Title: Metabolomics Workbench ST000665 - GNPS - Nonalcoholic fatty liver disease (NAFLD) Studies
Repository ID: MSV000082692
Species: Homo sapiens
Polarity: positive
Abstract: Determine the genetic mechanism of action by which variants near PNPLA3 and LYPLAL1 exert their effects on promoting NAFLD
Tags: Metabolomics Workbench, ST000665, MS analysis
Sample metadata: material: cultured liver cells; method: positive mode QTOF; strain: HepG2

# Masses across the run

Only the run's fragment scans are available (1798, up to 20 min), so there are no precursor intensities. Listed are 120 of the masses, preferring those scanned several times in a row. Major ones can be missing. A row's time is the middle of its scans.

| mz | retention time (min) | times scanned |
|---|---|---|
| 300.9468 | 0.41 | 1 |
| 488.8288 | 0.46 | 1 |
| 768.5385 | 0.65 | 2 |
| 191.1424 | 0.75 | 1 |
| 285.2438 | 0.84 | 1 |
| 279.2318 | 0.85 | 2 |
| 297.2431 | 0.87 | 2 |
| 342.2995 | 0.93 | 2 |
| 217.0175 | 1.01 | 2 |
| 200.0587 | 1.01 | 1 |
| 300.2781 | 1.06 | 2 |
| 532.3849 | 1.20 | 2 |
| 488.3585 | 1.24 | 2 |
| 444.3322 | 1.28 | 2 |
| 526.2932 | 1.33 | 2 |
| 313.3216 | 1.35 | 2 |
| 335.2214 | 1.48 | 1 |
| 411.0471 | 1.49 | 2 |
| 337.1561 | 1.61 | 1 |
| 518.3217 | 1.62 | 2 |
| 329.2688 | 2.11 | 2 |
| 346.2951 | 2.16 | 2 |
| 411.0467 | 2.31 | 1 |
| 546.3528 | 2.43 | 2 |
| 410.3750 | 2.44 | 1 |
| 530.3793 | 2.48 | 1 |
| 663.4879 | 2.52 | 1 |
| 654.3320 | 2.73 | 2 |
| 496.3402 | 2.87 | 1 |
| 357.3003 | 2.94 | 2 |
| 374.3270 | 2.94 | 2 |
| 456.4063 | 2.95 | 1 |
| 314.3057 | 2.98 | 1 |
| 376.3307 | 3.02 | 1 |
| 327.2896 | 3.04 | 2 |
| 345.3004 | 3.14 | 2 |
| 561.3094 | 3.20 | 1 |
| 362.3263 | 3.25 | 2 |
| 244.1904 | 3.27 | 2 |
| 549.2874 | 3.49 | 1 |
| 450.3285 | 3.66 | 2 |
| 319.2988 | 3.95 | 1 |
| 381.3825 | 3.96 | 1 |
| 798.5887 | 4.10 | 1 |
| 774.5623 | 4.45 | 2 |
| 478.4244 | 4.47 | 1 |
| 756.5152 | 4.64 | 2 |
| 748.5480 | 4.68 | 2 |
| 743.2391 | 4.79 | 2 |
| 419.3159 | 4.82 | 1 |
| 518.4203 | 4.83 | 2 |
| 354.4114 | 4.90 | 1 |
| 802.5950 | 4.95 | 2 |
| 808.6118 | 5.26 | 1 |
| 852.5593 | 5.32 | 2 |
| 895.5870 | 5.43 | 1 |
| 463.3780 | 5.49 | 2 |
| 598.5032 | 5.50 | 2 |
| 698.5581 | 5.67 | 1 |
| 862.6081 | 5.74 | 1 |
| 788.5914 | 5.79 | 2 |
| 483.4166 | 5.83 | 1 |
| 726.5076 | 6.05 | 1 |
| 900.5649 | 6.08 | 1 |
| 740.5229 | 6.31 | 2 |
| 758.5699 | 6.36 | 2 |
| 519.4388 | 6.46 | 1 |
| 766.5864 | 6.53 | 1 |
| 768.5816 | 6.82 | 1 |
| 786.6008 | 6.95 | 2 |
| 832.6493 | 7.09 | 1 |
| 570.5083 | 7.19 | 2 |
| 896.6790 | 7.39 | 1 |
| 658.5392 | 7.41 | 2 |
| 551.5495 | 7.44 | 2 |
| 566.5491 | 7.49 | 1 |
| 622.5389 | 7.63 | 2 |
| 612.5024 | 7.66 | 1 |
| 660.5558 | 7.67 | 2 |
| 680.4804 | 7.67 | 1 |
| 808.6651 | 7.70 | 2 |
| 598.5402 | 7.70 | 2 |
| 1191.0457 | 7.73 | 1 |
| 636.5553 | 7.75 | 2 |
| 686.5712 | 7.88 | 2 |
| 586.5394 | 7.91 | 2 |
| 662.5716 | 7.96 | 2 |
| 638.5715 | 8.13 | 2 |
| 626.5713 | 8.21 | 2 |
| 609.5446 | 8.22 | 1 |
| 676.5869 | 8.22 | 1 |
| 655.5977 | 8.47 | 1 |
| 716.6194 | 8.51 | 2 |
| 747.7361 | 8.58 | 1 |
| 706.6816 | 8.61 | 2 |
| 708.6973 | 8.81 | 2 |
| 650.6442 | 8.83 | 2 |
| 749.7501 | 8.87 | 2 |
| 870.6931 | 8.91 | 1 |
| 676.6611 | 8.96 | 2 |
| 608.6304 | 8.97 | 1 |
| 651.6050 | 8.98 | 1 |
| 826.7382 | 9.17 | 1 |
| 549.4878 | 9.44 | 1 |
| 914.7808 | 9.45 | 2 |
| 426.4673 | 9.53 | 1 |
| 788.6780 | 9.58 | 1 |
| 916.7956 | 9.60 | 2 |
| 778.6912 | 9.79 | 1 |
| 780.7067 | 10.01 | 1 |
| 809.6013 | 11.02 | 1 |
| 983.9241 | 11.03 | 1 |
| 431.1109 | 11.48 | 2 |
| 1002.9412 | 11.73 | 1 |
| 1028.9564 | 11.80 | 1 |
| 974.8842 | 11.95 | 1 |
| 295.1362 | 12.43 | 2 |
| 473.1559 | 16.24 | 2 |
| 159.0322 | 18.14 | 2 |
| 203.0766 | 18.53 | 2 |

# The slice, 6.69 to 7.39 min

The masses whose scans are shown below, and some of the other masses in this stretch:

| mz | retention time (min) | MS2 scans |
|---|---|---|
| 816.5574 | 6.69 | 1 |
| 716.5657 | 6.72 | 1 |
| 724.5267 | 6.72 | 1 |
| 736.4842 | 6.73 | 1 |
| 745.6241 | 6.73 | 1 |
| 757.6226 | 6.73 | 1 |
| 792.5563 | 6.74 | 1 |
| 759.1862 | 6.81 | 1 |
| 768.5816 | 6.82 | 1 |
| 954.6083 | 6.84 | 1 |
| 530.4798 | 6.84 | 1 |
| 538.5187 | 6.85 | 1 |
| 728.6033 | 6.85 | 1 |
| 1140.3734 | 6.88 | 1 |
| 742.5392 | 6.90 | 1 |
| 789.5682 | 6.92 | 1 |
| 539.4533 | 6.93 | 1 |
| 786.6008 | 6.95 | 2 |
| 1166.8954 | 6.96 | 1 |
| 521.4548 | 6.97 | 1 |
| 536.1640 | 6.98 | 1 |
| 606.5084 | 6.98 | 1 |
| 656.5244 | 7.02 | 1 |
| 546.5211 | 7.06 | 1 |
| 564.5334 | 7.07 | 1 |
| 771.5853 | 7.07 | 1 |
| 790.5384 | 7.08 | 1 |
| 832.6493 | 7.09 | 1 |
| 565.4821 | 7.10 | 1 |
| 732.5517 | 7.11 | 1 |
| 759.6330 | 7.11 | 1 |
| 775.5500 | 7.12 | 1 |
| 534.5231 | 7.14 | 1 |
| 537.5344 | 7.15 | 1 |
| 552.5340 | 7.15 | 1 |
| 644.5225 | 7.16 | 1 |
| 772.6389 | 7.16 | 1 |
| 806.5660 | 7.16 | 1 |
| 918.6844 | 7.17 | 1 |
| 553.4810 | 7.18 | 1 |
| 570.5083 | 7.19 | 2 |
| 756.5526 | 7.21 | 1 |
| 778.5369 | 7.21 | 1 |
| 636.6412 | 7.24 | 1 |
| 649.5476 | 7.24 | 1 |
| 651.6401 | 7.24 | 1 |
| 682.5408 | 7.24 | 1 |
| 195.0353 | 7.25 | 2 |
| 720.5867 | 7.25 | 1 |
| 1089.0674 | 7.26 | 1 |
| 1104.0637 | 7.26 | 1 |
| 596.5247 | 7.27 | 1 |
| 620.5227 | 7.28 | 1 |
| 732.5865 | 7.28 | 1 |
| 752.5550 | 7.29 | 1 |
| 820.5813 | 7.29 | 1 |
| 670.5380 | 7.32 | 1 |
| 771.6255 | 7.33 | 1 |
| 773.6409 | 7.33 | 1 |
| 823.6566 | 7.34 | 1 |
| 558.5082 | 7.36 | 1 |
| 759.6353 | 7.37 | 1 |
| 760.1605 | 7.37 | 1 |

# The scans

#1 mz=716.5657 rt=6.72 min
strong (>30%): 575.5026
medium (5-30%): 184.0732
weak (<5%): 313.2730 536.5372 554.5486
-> Candidate ion formulas, none certain: C40H78NO9+, score 0.67. If right, neutral C40H77NO9, [M+H]+. If C40H78NO9+: peaks explained: 575.5026 C37H67O4+, 554.5486 C35H72NO3+.

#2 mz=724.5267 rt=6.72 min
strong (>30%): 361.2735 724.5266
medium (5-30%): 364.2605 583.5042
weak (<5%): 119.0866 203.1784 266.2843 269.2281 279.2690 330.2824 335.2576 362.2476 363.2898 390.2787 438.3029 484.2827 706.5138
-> Tentatively the lipid PE O-36:5 (C41H74NO7P, [M+H]+). Confidence 0.59.
Fragment ions: 724.5266 = precursor; 706.5138 = C41H73NO6P+ loss of H2O; 484.2827 = C25H43NO6P+; 364.2605 = C18H39NO4P+; 361.2735 = C23H37O3+; 335.2576 = C21H35O3+; 279.2690 = C19H35O+; 269.2281 = C20H29+

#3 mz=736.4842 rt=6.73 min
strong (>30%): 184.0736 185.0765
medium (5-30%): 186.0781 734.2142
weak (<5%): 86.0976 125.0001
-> Best ion formula, uncertain: C39H72NNaO8P+. Confidence 0.54.

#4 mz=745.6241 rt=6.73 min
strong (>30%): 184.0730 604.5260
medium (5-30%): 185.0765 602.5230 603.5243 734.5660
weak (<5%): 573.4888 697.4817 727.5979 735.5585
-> Fragments are those of a sphingomyelin. Mass fits SM 37:1;O2, C42H85N2O6P, as [M+H]+. Only the total of carbons and double bonds is known.
Fragment ions: 184.0730 = C5H15NO4P+

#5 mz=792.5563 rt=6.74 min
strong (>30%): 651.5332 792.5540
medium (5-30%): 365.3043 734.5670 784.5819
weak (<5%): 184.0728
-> phosphatidylethanolamine; PE 40:6; C45H78NO8P; [M+H]+.
Fragment ions: 792.5540 = precursor; 365.3043 = C23H41O3+

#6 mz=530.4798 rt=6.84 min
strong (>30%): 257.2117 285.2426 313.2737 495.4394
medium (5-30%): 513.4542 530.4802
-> diacylglycerol; DG 28:0; C31H60O5; [M+NH4]+. Sum composition; the individual chains are not resolved.
Fragment ions: 530.4802 = precursor; 513.4542 = C31H61O5+ loss of NH3; 495.4394 = C31H59O4+ loss of H2O + NH3; 313.2737 = C19H37O3+; 285.2426 = C17H33O3+; 257.2117 = C15H29O3+

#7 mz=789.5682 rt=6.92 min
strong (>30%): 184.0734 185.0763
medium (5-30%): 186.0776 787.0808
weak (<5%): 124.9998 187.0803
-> Best ion formula, uncertain: C42H82N2O9P+. Confidence 0.82.
Fragment ions: 184.0734 = C5H15NO4P+

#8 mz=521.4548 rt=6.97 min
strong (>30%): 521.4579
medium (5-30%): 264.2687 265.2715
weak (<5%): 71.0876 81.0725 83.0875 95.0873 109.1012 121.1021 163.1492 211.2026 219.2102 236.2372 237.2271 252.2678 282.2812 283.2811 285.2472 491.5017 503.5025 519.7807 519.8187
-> Low-mass fragments fit 163.1492 C12H19+, 109.1012 C8H13+.

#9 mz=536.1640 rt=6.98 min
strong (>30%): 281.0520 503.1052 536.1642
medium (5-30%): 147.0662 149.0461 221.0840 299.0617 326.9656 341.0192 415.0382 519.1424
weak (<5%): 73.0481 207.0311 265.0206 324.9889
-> Likely siloxane background ion. Confidence 0.95.

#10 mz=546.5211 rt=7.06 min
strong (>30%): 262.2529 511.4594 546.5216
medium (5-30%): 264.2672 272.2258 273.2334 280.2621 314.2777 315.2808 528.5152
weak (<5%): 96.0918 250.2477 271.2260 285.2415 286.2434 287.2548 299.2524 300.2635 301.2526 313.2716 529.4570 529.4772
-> Ion formula C36H68NO2+; adduct and structure open.

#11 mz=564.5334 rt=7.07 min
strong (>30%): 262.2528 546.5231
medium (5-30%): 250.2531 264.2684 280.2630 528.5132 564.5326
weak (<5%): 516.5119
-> Tentatively the lipid Cer 36:2;O2 (C36H69NO3, [M+H]+). Confidence 0.58.
Fragment ions: 564.5326 = precursor; 546.5231 = C36H68NO2+ loss of H2O; 528.5132 = C36H66NO+ loss of 2 H2O; 280.2630 = C18H34NO+; 264.2684 = C18H34N+; 262.2528 = C18H32N+; 250.2531 = C17H32N+

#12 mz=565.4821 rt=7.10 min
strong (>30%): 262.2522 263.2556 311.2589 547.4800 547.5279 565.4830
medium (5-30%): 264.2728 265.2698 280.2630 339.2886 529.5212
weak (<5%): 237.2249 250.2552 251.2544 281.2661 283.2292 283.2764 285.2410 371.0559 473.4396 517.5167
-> Best ion formula, uncertain: C35H65O5+. Some main peaks are unassigned, so the spectrum may be mixed.

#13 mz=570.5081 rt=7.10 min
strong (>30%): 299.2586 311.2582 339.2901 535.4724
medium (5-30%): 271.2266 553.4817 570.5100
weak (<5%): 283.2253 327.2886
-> DG 31:1, C34H64O5, [M+NH4]+; diacylglycerol by its class-specific fragments.
Fragment ions: 570.5100 = precursor; 553.4817 = C34H65O5+ loss of NH3; 535.4724 = C34H63O4+ loss of H2O + NH3; 339.2901 = C21H39O3+; 311.2582 = C19H35O3+; 299.2586 = C18H35O3+; 271.2266 = C16H31O3+

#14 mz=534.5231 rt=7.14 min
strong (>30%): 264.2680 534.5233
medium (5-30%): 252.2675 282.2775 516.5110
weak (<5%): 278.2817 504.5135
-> Ion formula C35H68NO2+; adduct and structure open. Confidence 1.00. Likely class: Sphingolipids.
Fragment ions: 534.5233 = precursor; 264.2680 = C18H34N+; 252.2675 = C17H34N+

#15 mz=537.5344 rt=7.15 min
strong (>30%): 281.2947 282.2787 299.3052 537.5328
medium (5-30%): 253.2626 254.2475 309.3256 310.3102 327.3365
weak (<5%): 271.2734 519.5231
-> Tentatively N-[2-(hexadecanoylamino)ethyl]hexadecanamide, CCCCCCCCCCCCCCCC(=O)NCCNC(=O)CCCCCCCCCCCCCCC or a related isomer (C34H68N2O2, [M+H]+). Confidence 0.57. Likely class: Fatty Acyls.
Fragment ions: 537.5328 = precursor; 519.5231 = C34H67N2O+ loss of H2O; 327.3365 = C20H43N2O+; 310.3102 = C20H40NO+; 309.3256 = C20H41N2+; 299.3052 = C18H39N2O+; 282.2787 = C18H36NO+; 281.2947 = C18H37N2+; 271.2734 = C16H35N2O+; 254.2475 = C16H32NO+; 253.2626 = C16H33N2+

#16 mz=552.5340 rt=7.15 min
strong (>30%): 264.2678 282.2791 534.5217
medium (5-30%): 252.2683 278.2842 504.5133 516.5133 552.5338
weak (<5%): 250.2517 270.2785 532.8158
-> [M+H]+ of Cer 18:1;O2/17:0, C35H69NO3 (rule-based lipid annotation).
Fragment ions: 552.5338 = precursor; 534.5217 = C35H68NO2+ loss of H2O; 516.5133 = C35H66NO+ loss of 2 H2O; 504.5133 = C34H66NO+ loss of CH4O2; 282.2791 = C18H36NO+; 278.2842 = C19H36N+; 270.2785 = C17H36NO+; 264.2678 = C18H34N+; 252.2683 = C17H34N+

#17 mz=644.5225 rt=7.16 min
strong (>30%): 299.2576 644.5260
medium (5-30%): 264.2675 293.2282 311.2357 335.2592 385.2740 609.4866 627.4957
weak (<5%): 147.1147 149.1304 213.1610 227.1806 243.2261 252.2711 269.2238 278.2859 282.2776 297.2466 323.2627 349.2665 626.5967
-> Lipid: DG 15:0_22:6 (C40H66O5, [M+NH4]+).
Fragment ions: 644.5260 = precursor; 627.4957 = C40H67O5+ loss of NH3; 609.4866 = C40H65O4+ loss of H2O + NH3; 385.2740 = C25H37O3+; 335.2592 = C21H35O3+; 311.2357 = C22H31O+; 299.2576 = C18H35O3+; 293.2282 = C22H29+; 264.2675 = C18H34N+

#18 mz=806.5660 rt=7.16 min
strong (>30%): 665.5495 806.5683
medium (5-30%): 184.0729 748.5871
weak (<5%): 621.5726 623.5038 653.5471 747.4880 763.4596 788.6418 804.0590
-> Level 4: C46H81NO8P+.
Fragment ions: 806.5683 = precursor; 184.0729 = C5H15NO4P+

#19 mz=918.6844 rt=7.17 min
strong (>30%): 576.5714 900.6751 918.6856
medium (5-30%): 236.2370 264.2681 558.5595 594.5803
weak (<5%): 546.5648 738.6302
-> Likely formula C50H95NO13 ([M+H]+, ion C50H96NO13+). Confidence 1.00. Likely class: Sphingolipids.
Fragment ions: 918.6856 = precursor; 900.6751 = C50H94NO12+ loss of H2O; 594.5803 = C38H76NO3+; 576.5714 = C38H74NO2+; 558.5595 = C38H72NO+; 264.2681 = C18H34N+; 236.2370 = C16H30N+

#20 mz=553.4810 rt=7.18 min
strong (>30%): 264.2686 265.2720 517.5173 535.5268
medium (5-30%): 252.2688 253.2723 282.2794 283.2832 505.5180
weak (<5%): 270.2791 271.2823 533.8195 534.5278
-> Comes out with scan 13, and together they fit one molecule, C34H64O5, as [M+NH4]+ there and [M+H]+ here. The ion is then C34H65O5+.

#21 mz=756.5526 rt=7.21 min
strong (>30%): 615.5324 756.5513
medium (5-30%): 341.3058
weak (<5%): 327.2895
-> Level 3: PE 37:3 | C42H78NO8P | [M+H]+. Only the total of carbons and double bonds is known.
Fragment ions: 756.5513 = precursor; 615.5324 = C40H71O4+; 341.3058 = C21H41O3+

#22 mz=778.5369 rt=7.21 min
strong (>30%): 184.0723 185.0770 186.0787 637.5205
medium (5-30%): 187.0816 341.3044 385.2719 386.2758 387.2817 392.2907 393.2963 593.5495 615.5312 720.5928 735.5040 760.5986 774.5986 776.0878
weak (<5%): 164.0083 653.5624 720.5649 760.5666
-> Comes out with scan 21, and together they fit one molecule, C42H78NO8P, as [M+H]+ there and [M+Na]+ here. Going by this scan only: Ion formula C44H77NO8P+; adduct and structure open. Confidence 1.00. Likely class: Glycerophospholipids.
Fragment ions: 637.5205 = C42H69O4+; 593.5495 = C38H73O4+; 392.2907 = C20H43NO4P+; 341.3044 = C21H41O3+

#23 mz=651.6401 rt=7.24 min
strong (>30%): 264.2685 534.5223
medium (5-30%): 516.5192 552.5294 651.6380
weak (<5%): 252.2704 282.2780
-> Lipid Cer 41:2;O2 (C41H79NO3, [M+NH4]+); chains and positions are not fixed. Confidence 0.91.
Fragment ions: 651.6380 = precursor; 534.5223 = C35H68NO2+; 282.2780 = C18H36NO+; 264.2685 = C18H34N+

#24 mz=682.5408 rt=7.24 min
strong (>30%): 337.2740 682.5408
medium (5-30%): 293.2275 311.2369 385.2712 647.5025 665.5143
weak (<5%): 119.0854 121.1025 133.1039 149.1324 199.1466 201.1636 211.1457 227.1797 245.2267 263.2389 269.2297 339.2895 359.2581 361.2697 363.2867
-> Best ion formula, uncertain: C43H72NO5+.
Fragment ions: 682.5408 = precursor; 665.5143 = C43H69O5+ loss of NH3; 647.5025 = C43H67O4+ loss of H2O + NH3; 339.2895 = C21H39O3+; 337.2740 = C21H37O3+; 311.2369 = C22H31O+; 293.2275 = C22H29+; 245.2267 = C18H29+

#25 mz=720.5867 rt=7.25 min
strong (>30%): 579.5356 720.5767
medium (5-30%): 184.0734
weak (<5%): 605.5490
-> Level 3: PC O-32:0 | C40H82NO7P | [M+H]+.
Fragment ions: 605.5490 = C39H73O4+; 579.5356 = C37H71O4+; 184.0734 = C5H15NO4P+

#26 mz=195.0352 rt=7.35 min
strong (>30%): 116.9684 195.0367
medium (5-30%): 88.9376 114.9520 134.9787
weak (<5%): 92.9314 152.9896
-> Likely inorganic or metal-containing ion. Confidence 0.80.

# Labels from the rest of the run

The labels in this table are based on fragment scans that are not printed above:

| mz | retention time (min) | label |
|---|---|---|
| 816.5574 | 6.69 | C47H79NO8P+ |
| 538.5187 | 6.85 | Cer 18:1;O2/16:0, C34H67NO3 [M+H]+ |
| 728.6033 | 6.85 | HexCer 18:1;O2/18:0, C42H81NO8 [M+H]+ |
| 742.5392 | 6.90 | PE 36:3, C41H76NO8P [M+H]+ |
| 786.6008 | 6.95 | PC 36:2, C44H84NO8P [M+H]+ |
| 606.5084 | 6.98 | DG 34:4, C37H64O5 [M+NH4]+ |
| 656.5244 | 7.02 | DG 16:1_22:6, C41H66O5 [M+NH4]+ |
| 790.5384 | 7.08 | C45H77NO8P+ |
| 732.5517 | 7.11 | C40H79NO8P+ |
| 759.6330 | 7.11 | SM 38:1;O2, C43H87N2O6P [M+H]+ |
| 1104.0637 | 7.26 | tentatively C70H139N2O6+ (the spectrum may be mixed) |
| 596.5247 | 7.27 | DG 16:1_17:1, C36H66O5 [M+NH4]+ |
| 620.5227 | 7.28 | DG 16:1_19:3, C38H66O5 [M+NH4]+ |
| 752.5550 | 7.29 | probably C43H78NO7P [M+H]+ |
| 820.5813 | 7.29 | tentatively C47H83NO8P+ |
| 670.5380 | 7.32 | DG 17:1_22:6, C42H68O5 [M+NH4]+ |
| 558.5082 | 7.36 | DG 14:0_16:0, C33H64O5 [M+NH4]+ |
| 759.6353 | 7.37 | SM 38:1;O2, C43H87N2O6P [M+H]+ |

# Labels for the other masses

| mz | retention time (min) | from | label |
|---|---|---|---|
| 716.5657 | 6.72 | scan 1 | unlabelled |
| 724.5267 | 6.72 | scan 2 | tentatively PE O-36:5, C41H74NO7P [M+H]+ |
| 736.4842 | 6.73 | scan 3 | tentatively C39H72NNaO8P+ |
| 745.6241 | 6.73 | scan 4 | SM 37:1;O2, C42H85N2O6P [M+H]+ |
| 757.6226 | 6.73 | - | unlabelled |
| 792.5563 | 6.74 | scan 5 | PE 40:6, C45H78NO8P [M+H]+ |
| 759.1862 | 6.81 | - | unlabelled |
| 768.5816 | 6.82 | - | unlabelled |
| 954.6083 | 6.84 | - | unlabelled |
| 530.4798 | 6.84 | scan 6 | DG 28:0, C31H60O5 [M+NH4]+ |
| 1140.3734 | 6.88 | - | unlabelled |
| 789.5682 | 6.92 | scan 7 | tentatively C42H82N2O9P+ |
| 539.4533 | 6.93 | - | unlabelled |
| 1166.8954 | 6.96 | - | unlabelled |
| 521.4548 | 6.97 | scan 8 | unlabelled |
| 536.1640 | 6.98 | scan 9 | probably a siloxane background ion |
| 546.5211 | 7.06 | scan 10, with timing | probably [M+H-H2O]+ of the molecule that gives 564.5334 (tentatively Cer 36:2;O2) |
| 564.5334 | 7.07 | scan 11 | tentatively Cer 36:2;O2, C36H69NO3 [M+H]+ |
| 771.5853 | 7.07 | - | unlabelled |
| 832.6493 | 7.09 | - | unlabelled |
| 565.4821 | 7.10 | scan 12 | tentatively C35H65O5+ (the spectrum may be mixed) |
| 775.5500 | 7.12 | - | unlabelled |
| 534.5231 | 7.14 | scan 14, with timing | probably [M+H-H2O]+ of the molecule that gives 552.5340 (Cer 18:1;O2/17:0) |
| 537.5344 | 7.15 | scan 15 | tentatively N-[2-(hexadecanoylamino)ethyl]hexadecanamide or an isomer, C34H68N2O2 [M+H]+, usually a lab contaminant |
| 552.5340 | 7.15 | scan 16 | Cer 18:1;O2/17:0, C35H69NO3 [M+H]+ |
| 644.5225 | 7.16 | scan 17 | DG 15:0_22:6, C40H66O5 [M+NH4]+ |
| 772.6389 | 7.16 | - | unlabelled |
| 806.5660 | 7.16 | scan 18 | C46H81NO8P+ |
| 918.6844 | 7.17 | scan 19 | probably C50H95NO13 [M+H]+ |
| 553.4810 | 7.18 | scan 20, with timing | probably [M+H]+ of the molecule that gives 570.5083 (DG 31:1) |
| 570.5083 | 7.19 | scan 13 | DG 31:1, C34H64O5 [M+NH4]+ |
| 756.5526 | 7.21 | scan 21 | PE 37:3, C42H78NO8P [M+H]+ |
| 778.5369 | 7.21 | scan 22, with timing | C44H77NO8P+, though it may just be [M+Na]+ of the molecule that gives 756.5526 (PE 37:3) |
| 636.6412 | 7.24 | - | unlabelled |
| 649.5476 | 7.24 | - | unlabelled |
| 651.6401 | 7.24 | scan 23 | Cer 41:2;O2, C41H79NO3 [M+NH4]+ |
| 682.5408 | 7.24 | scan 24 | tentatively C43H72NO5+ |
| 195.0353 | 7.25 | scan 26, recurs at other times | probably an inorganic or metal-containing ion (perhaps background, or a peak's tail) |
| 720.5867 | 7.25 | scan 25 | PC O-32:0, C40H82NO7P [M+H]+ |
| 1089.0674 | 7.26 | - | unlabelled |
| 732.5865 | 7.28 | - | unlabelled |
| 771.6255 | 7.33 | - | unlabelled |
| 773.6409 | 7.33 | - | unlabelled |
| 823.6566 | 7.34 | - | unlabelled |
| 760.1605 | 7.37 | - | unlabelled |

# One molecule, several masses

- At 7.07 min, 2 masses probably come from one molecule, tentatively Cer 36:2;O2 (C36H69NO3): 564.5334 [M+H]+ and 546.5211 [M+H-H2O]+.
- At 7.15 min, 2 masses probably come from one molecule, Cer 18:1;O2/17:0 (C35H69NO3): 552.5340 [M+H]+ and 534.5231 [M+H-H2O]+.
- At 7.19 min, 2 masses probably come from one molecule, DG 31:1 (C34H64O5): 570.5083 [M+NH4]+ and 553.4810 [M+H]+.